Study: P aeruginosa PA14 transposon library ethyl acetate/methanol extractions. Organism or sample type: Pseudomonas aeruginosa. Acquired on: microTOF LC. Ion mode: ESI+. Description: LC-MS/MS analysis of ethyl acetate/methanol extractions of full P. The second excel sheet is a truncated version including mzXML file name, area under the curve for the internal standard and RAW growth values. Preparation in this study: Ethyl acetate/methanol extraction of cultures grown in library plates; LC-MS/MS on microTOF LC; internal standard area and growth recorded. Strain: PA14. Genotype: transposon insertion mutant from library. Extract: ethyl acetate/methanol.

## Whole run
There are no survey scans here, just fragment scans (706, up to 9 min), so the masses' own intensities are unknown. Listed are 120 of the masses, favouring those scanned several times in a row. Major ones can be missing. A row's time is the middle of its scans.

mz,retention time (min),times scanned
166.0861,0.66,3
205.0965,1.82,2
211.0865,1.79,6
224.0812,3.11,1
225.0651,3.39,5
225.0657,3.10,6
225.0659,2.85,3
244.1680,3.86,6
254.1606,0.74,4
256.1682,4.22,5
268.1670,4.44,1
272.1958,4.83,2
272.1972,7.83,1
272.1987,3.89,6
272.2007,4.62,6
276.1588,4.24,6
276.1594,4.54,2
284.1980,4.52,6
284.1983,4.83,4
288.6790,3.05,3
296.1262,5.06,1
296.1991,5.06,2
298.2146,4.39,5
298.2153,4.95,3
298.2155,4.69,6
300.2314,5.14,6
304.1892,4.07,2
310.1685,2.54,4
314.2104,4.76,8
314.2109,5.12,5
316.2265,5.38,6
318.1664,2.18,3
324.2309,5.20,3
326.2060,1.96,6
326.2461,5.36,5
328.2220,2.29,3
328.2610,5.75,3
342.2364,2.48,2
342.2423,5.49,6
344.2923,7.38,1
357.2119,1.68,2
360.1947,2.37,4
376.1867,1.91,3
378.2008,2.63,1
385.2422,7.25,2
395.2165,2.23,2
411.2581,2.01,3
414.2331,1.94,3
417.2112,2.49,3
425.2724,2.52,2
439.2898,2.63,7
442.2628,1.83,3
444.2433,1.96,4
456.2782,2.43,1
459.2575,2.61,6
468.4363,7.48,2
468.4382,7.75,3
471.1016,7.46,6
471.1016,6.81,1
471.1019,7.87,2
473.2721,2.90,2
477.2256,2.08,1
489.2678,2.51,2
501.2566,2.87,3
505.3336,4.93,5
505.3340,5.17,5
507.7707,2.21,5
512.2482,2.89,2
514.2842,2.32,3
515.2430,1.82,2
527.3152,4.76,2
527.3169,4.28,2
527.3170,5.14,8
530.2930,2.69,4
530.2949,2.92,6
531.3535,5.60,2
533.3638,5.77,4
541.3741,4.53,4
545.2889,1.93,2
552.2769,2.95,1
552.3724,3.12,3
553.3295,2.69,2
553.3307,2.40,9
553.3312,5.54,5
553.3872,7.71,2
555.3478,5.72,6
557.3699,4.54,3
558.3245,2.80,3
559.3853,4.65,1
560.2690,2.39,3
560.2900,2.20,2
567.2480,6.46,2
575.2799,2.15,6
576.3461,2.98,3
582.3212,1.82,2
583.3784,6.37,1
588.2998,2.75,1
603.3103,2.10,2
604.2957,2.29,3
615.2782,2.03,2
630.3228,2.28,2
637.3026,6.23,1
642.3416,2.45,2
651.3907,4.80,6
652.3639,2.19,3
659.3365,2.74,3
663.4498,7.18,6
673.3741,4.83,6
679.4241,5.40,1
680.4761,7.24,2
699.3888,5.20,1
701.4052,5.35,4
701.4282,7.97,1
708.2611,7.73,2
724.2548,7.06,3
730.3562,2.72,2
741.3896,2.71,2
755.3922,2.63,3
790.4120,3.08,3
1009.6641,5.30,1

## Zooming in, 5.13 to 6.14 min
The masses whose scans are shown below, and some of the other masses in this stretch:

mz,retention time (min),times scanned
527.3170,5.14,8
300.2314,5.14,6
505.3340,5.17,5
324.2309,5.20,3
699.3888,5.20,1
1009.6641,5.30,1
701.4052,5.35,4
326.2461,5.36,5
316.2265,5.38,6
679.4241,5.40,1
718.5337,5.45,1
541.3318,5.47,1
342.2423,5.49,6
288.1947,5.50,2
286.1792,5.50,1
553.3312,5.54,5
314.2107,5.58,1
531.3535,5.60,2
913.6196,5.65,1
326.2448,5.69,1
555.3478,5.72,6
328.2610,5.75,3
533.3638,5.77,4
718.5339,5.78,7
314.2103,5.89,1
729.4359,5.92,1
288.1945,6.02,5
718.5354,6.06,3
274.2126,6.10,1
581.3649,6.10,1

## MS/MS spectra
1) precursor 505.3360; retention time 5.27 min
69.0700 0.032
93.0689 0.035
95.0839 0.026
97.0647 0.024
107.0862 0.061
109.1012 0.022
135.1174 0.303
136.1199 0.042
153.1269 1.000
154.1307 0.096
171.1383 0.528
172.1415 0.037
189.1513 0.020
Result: Likely Rha-C10-C10, CCCCCCCC(CC(=O)O)OC(=O)CC(CCCCCCC)OC1OC(C)C(O)C(O)C1O or a close isomer (C26H48O9, [M+H]+).
Annotated peaks:
- 171.1383: C10H19O2+
- 153.1269: C10H17O+
- 135.1174: C10H15+
- 107.0862: C8H11+

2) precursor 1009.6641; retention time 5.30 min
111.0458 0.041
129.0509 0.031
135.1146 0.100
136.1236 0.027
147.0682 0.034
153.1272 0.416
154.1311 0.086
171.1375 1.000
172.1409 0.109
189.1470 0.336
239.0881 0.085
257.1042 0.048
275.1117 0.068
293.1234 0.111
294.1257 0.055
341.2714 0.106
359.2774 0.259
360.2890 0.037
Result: Best ion formula, uncertain: C52H97O18+.
Annotated peaks:
- 341.2714: C20H37O4+
- 293.1234: C12H21O8+
- 275.1117: C12H19O7+
- 257.1042: C12H17O6+
- 239.0881: C19H11+
- 189.1470: C10H21O3+
- 171.1375: C10H19O2+
- 153.1272: C10H17O+
- 111.0458: C6H7O2+

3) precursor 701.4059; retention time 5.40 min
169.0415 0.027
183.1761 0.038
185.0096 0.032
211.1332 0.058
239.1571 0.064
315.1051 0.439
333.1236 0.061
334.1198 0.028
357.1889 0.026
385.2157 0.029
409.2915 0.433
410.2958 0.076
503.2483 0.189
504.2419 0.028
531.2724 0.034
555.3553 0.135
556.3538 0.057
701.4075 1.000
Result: [M+Na]+ of C34H62O13; a weak lead is CCCCCCCCCC(CC(=O)O)OC(=O)CC(CCCCCCC)OC1OC(C)C(O)C(O)C1OC1OC(C)C(O)C(O)C1O or something close to it. Likely class: Fatty Acyls.
Structure candidates for C34H62O13 [M+Na]+, most likely first:
- CCCCCCCCCC(CC(=O)O)OC(=O)CC(CCCCCCC)OC1OC(C)C(O)C(O)C1OC1OC(C)C(O)C(O)C1O: 0.38
- none of these: 0.62
Annotated peaks:
- 701.4075: C34H62NaO13+ (precursor)
- 531.2724: C24H44NaO11+
- 211.1332: C12H19O3+
- 185.0096: C7H5O6+
- 183.1761: C12H23O+

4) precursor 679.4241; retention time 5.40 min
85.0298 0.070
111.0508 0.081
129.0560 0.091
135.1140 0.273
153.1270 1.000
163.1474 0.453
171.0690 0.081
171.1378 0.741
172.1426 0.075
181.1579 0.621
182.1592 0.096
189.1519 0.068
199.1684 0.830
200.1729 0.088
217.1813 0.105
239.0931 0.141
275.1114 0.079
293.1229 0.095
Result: Comes out with scan 3, and the two masses fit one molecule, C34H62O13, as [M+Na]+ there and [M+H]+ here. Without that clue: [M+H]+ of C34H62O13; a weak lead is CCCCCCCCCC(CC(=O)OC(CCCCCCC)CC(=O)O)OC1OC(C)C(O)C(O)C1OC1OC(C)C(O)C(O)C1O or something close to it.
Structure candidates for C34H62O13 [M+H]+, most likely first:
- CCCCCCCCCC(CC(=O)OC(CCCCCCC)CC(=O)O)OC1OC(C)C(O)C(O)C1OC1OC(C)C(O)C(O)C1O: 0.18
- CCCCCCCCCC(CC(=O)O)OC(=O)CC(CCCCCCC)OC1OC(C)C(O)C(O)C1OC1OC(C)C(O)C(O)C1O: 0.14
- none of these: 0.68
Annotated peaks:
- 293.1229: C12H21O8+
- 275.1114: C12H19O7+
- 239.0931: C12H15O5+
- 217.1813: C12H25O3+
- 199.1684: C12H23O2+
- 181.1579: C12H21O+
- 171.1378: C10H19O2+
- 163.1474: C12H19+
- 153.1270: C10H17O+
- 129.0560: C6H9O3+
- 85.0298: C4H5O2+

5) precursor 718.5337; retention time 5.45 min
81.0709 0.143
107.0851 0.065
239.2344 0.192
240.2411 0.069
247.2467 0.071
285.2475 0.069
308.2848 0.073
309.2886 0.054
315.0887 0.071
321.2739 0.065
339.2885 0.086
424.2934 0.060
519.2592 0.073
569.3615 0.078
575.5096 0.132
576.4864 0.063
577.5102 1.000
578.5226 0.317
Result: C39H77NO8P+; most likely C39H76NO8P as [M+H]+. No structure assigned.
Annotated peaks:
- 578.5226: C33H73NO4P+
- 339.2885: C21H39O3+
- 239.2344: C16H31O+
- 107.0851: C8H11+
- 81.0709: C6H9+

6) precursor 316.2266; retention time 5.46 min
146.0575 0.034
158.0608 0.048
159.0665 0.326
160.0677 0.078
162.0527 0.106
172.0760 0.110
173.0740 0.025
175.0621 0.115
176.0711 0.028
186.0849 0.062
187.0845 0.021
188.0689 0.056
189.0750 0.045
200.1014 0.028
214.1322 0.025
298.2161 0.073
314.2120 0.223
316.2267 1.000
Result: C20H30NO2+; most likely C20H29NO2 as [M+H]+. No structure assigned.
Structure candidates for C20H29NO2 [M+H]+, most likely first:
- 1-hydroxy-2-undecylquinolin-4-one, CCCCCCCCCCCc1cc(=O)c2ccccc2n1O: 0.50
- 3-hydroxy-2-undecyl-1H-quinolin-4-one, CCCCCCCCCCCc1[nH]c2ccccc2c(=O)c1O: 0.07
- 2-decyl-1-hydroxy-3-methylquinolin-4-one, CCCCCCCCCCc1c(C)c(=O)c2ccccc2n1O: 0.04
- none of these: 0.39
Annotated peaks:
- 316.2267: C20H30NO2+ (precursor)
- 298.2161: C20H28NO+
- 188.0689: C11H10NO2+
- 176.0711: C10H10NO2+
- 172.0760: C11H10NO+
- 158.0608: C10H8NO+

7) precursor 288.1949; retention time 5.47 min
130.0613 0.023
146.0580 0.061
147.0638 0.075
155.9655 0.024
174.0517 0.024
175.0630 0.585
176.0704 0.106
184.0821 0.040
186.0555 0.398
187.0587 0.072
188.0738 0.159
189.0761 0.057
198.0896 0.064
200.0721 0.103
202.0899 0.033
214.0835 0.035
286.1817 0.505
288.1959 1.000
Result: Ion formula C18H26NO2+; adduct and structure open.

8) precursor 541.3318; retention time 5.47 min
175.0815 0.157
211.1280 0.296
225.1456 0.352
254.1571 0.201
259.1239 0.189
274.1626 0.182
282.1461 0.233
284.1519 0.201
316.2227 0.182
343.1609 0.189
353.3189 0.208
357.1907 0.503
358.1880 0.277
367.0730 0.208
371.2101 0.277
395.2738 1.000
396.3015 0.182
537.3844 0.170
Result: C27H50NaO9+; most likely C27H50O9 as [M+Na]+. No structure assigned. A better scan would help confirm this.
Annotated peaks:
- 395.2738: C21H40NaO5+
- 371.2101: C19H31O7+
- 225.1456: C11H22NaO3+
- 211.1280: C10H20NaO3+

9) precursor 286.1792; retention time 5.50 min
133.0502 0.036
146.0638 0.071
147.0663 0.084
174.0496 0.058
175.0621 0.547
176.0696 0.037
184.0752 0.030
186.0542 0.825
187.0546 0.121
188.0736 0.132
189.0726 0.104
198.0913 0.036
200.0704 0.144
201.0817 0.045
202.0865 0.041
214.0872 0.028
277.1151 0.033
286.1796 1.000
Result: C18H24NO2+; most likely C18H23NO2 as [M+H]+. No structure assigned.
Structure candidates for C18H23NO2 [M+H]+, most likely first:
- 1-hydroxy-2-(non-1-en-1-yl)quinolin-4-one, CCCCCCCC=Cc1cc(=O)c2ccccc2n1O: 0.31
- CCCCCCCC=Cc1[nH]c2ccccc2c(=O)c1O (in silico): 0.12
- none of these: 0.57
Annotated peaks:
- 286.1796: C18H24NO2+ (precursor)
- 202.0865: C12H12NO2+
- 200.0704: C12H10NO2+
- 198.0913: C13H12NO+
- 186.0542: C11H8NO2+
- 176.0696: C10H10NO2+

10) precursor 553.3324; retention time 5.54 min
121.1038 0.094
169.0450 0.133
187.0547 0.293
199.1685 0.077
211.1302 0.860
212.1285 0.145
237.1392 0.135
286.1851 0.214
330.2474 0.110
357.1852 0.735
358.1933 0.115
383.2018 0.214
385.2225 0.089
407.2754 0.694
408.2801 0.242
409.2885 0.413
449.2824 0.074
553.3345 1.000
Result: C28H50NaO9+; most likely C28H50O9 as [M+Na]+. No structure assigned.
Structure candidates for C28H50O9 [M+Na]+, most likely first:
- CCCCCCC=CCC(CC(=O)OC(CCCCCCC)CC(=O)O)OC1OC(C)C(O)C(O)C1O: 0.19
- CCCCCCCC=CC(CC(=O)O)OC(=O)CC(CCCCCCC)OC1OC(C)C(O)C(O)C1O (in silico): 0.10
- none of these: 0.71
Annotated peaks:
- 553.3345: C28H50NaO9+ (precursor)
- 449.2824: C24H42NaO6+
- 409.2885: C22H42NaO5+
- 407.2754: C22H40NaO5+
- 357.1852: C16H30NaO7+
- 211.1302: C10H20NaO3+
- 199.1685: C12H23O2+

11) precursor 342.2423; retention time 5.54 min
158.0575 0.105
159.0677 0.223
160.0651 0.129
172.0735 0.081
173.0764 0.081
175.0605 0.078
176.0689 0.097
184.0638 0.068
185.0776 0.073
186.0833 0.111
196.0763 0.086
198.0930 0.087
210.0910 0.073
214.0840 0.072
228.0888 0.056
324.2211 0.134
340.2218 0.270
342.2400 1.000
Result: Ion formula C22H32NO2+; adduct and structure open. A better scan would help confirm this.

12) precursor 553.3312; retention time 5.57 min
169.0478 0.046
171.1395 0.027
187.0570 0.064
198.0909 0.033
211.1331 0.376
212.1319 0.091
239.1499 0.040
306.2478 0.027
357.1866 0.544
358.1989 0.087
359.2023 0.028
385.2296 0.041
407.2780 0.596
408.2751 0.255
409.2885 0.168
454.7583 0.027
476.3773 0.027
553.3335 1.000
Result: C28H50NaO9+; most likely C28H50O9 as [M+Na]+. No structure assigned.
Structure candidates for C28H50O9 [M+Na]+, most likely first:
- CCCCCCC=CCC(CC(=O)OC(CCCCCCC)CC(=O)O)OC1OC(C)C(O)C(O)C1O: 0.12
- CCCCCCCC=CC(CC(=O)O)OC(=O)CC(CCCCCCC)OC1OC(C)C(O)C(O)C1O (in silico): 0.11
- none of these: 0.77
Annotated peaks:
- 553.3335: C28H50NaO9+ (precursor)
- 409.2885: C22H42NaO5+
- 239.1499: C10H23O6+
- 211.1331: C12H19O3+
- 187.0570: C6H12NaO5+
- 171.1395: C10H19O2+

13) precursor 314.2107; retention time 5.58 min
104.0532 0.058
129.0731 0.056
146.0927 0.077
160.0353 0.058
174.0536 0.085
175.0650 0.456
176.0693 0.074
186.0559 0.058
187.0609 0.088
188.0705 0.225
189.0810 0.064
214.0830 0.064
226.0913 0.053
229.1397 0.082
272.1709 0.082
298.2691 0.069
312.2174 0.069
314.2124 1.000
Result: Best ion formula, uncertain: C20H28NO2+.

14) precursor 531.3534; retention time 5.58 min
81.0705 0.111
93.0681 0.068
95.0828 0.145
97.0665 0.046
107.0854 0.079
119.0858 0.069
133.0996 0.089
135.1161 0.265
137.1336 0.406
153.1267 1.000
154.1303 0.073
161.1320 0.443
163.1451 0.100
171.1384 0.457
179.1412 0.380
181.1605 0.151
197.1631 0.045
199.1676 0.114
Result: Elutes with scan 10, and together they fit one molecule, C28H50O9, as [M+Na]+ there and [M+H]+ here. That would make the ion C28H51O9+.
Structure candidates for C28H50O9 [M+H]+, most likely first:
- CCCCC=CCCCC(CC(=O)OC(CCCCCCC)CC(=O)O)OC1OC(C)C(O)C(O)C1O: 0.22
- CCCCCCC=CCC(CC(=O)OC(CCCCCCC)CC(=O)O)OC1OC(C)C(O)C(O)C1O: 0.20
- none of these: 0.58
Annotated peaks:
- 199.1676: C12H23O2+
- 181.1605: C12H21O+
- 179.1412: C12H19O+
- 171.1384: C10H19O2+
- 161.1320: C12H17+
- 153.1267: C10H17O+
- 137.1336: C10H17+
- 135.1161: C10H15+
- 133.0996: C10H13+
- 119.0858: C9H11+
- 107.0854: C8H11+
- 97.0665: C6H9O+
- 93.0681: C7H9+
- 81.0705: C6H9+

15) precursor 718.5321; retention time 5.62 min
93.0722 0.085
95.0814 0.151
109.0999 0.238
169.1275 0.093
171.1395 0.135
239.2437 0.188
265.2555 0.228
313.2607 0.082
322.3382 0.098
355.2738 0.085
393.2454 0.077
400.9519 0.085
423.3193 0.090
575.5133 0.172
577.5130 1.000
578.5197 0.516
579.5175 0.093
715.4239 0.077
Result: Ion formula C39H77NO8P+; adduct and structure open.
Annotated peaks:
- 575.5133: C34H72O4P+
- 265.2555: C18H33O+
- 171.1395: C10H19O2+
- 109.0999: C8H13+

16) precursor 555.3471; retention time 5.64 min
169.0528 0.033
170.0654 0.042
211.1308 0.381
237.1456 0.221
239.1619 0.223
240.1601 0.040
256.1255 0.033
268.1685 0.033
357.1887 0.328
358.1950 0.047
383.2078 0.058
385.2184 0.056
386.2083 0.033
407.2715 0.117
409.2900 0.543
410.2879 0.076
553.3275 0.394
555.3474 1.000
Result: C28H52NaO9+; most likely C28H52O9 as [M+Na]+. No structure assigned.
Structure candidates for C28H52O9 [M+Na]+, most likely first:
- CCCCCCCCCC(CC(=O)O)OC(=O)CC(CCCCCCC)OC1OC(C)C(O)C(O)C1O: 0.44
- CCCCCCCCCC(CC(=O)OC(CCCCCCC)CC(=O)O)OC1OC(C)C(O)C(O)C1O: 0.11
- none of these: 0.45
Annotated peaks:
- 555.3474: C28H52NaO9+ (precursor)
- 409.2900: C22H42NaO5+
- 383.2078: C18H32NaO7+

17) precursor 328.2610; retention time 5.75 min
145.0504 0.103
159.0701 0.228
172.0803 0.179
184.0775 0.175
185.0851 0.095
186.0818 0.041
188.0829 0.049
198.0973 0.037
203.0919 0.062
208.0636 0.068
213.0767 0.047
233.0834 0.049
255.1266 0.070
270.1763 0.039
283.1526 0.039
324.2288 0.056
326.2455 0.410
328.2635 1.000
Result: Best ion formula, uncertain: C22H34NO+. A better scan would help confirm this.

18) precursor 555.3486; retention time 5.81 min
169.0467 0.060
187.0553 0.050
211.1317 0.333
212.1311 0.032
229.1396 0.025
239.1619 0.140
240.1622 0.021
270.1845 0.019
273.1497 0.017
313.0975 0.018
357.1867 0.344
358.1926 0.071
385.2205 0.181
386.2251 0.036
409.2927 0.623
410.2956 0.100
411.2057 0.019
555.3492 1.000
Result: [M+Na]+ of C28H52O9; a weak lead is CCCCCCCCCC(CC(=O)O)OC(=O)CC(CCCCCCC)OC1OC(C)C(O)C(O)C1O or something close to it. Likely class: Fatty Acyls.
Structure candidates for C28H52O9 [M+Na]+, most likely first:
- CCCCCCCCCC(CC(=O)O)OC(=O)CC(CCCCCCC)OC1OC(C)C(O)C(O)C1O: 0.40
- CCCCCCCCCC(CC(=O)OC(CCCCCCC)CC(=O)O)OC1OC(C)C(O)C(O)C1O: 0.15
- none of these: 0.45
Annotated peaks:
- 555.3492: C28H52NaO9+ (precursor)
- 409.2927: C22H42NaO5+
- 229.1396: C10H22NaO4+
- 169.0467: C6H10NaO4+

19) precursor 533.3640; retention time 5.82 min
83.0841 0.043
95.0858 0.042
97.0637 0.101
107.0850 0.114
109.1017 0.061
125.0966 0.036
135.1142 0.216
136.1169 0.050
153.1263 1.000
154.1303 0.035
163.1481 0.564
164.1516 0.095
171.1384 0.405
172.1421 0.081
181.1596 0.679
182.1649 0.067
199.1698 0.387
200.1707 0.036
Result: Elutes with scan 18, and the two masses fit one molecule, C28H52O9, as [M+Na]+ there and [M+H]+ here. Going by this scan only: [M+H]+ of C28H52O9; a weak lead is CCCCCCCCCC(CC(=O)OC(CCCCCCC)CC(=O)O)OC1OC(C)C(O)C(O)C1O or something close to it.
Structure candidates for C28H52O9 [M+H]+, most likely first:
- CCCCCCCCCC(CC(=O)OC(CCCCCCC)CC(=O)O)OC1OC(C)C(O)C(O)C1O: 0.26
- CCCCCCCCCC(CC(=O)O)OC(=O)CC(CCCCCCC)OC1OC(C)C(O)C(O)C1O: 0.18
- none of these: 0.56
Annotated peaks:
- 199.1698: C12H23O2+
- 181.1596: C12H21O+
- 171.1384: C10H19O2+
- 163.1481: C12H19+
- 153.1263: C10H17O+
- 109.1017: C8H13+
- 107.0850: C8H11+
- 97.0637: C6H9O+
- 95.0858: C7H11+
- 83.0841: C6H11+

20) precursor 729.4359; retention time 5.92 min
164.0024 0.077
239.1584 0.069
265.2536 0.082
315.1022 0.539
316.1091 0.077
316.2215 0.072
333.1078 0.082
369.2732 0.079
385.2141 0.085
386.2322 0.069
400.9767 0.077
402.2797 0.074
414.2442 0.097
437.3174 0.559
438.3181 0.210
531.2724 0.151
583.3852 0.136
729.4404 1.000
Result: C36H66NaO13+; most likely C36H66O13 as [M+Na]+. No structure assigned. Likely class: Fatty Acyls. A better scan would help confirm this.
Structure candidates for C36H66O13 [M+Na]+, most likely first:
- CCCCCCCCCCCC(CC(=O)OC(CCCCCCC)CC(=O)O)OC1OC(C)C(O)C(O)C1OC1OC(C)C(O)C(O)C1O (in silico): 0.16
- none of these: 0.84
Annotated peaks:
- 729.4404: C36H66NaO13+ (precursor)
- 531.2724: C24H44NaO11+
- 369.2732: C23H38NaO2+
- 265.2536: C18H33O+

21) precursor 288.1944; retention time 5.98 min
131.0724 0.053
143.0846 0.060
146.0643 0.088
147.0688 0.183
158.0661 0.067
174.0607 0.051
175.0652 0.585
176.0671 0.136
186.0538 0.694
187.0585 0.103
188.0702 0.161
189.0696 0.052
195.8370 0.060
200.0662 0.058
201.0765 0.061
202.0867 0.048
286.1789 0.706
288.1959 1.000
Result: Ion formula C18H26NO2+; adduct and structure open.

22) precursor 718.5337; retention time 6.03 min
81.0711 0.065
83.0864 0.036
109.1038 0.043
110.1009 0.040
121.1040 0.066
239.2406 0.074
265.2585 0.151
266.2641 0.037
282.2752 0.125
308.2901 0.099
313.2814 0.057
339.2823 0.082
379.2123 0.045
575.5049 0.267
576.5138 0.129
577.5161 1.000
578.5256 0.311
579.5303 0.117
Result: C39H77NO8P+; most likely C39H76NO8P as [M+H]+. No structure assigned.
Annotated peaks:
- 578.5256: C33H73NO4P+
- 577.5161: C37H69O4+
- 575.5049: C37H67O4+
- 81.0711: C6H9+

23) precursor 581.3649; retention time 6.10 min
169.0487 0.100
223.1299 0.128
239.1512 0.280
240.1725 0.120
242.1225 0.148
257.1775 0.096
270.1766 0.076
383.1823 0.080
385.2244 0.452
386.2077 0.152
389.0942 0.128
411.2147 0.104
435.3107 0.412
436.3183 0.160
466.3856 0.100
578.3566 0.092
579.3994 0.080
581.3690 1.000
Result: C30H54NaO9+; most likely C30H54O9 as [M+Na]+. No structure assigned. A better scan would help confirm this.
Structure candidates for C30H54O9 [M+Na]+, most likely first:
- CCCCCCCC=CC(CC(=O)O)OC(=O)CC(CCCCCCCCC)OC1OC(C)C(O)C(O)C1O (in silico): 0.12
- CCCCCCC=CCCCC(CC(=O)OC(CCCCCCC)CC(=O)O)OC1OC(C)C(O)C(O)C1O: 0.05
- none of these: 0.83
Annotated peaks:
- 581.3690: C30H54NaO9+ (precursor)
- 385.2244: C20H33O7+
- 257.1775: C14H25O4+
- 239.1512: C10H23O6+
- 223.1299: C11H20NaO3+

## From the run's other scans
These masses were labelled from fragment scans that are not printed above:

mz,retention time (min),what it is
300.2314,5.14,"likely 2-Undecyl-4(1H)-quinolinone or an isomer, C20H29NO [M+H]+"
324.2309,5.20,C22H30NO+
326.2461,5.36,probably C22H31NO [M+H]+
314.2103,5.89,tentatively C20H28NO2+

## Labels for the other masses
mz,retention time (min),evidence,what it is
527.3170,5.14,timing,probably [M+Na]+ of the molecule that gives 505.3340 (likely Rha-C10-C10 or an isomer)
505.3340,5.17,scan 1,"likely Rha-C10-C10 or an isomer, C26H48O9 [M+H]+"
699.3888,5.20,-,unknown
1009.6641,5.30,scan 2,tentatively C52H97O18+
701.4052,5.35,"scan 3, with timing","tentatively CCCCCCCCCC(CC(=O)O)OC(=O)CC(CCCCCCC)OC1OC(C)C(O)C(O)C1OC1OC(C)C(O)C(O)C1O or an isomer, C34H62O13 [M+Na]+, though it may just be [M+Na]+ of the molecule that gives 679.4241 (C34H62O13)"
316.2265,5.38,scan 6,probably C20H29NO2 [M+H]+
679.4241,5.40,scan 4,"tentatively CCCCCCCCCC(CC(=O)OC(CCCCCCC)CC(=O)O)OC1OC(C)C(O)C(O)C1OC1OC(C)C(O)C(O)C1O or an isomer, C34H62O13 [M+H]+"
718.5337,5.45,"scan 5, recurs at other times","probably C39H76NO8P [M+H]+ (perhaps background, or a peak's tail)"
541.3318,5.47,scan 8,probably C27H50O9 [M+Na]+
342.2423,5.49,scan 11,probably C22H32NO2+
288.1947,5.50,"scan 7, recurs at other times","probably C18H26NO2+ (perhaps background, or a peak's tail)"
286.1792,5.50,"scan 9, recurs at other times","probably C18H23NO2 [M+H]+ (perhaps background, or a peak's tail)"
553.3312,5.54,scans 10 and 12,probably C28H50O9 [M+Na]+
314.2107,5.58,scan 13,tentatively C20H28NO2+
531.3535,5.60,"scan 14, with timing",probably [M+H]+ of the molecule that gives 553.3312 (C28H50O9)
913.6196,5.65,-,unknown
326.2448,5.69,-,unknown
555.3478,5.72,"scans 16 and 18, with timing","tentatively CCCCCCCCCC(CC(=O)O)OC(=O)CC(CCCCCCC)OC1OC(C)C(O)C(O)C1O or an isomer, C28H52O9 [M+Na]+, though it may just be [M+Na]+ of the molecule that gives 533.3638 (C28H52O9)"
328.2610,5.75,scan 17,tentatively C22H34NO+
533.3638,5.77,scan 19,"tentatively CCCCCCCCCC(CC(=O)OC(CCCCCCC)CC(=O)O)OC1OC(C)C(O)C(O)C1O or an isomer, C28H52O9 [M+H]+"
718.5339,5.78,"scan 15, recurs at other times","C39H77NO8P+ (perhaps background, or a peak's tail)"
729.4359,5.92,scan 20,probably C36H66O13 [M+Na]+
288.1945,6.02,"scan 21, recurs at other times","probably C18H26NO2+ (perhaps background, or a peak's tail)"
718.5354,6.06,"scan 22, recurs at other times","probably C39H76NO8P [M+H]+ (perhaps background, or a peak's tail)"
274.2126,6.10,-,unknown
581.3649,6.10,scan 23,probably C30H54O9 [M+Na]+

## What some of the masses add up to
- At 5.17 min, 2 masses probably come from one molecule, likely Rha-C10-C10 or an isomer (C26H48O9): 505.3340 [M+H]+ and 527.3170 [M+Na]+.
- At 5.54 min, 2 masses probably come from one molecule, C28H50O9: 553.3312 [M+Na]+ and 531.3535 [M+H]+.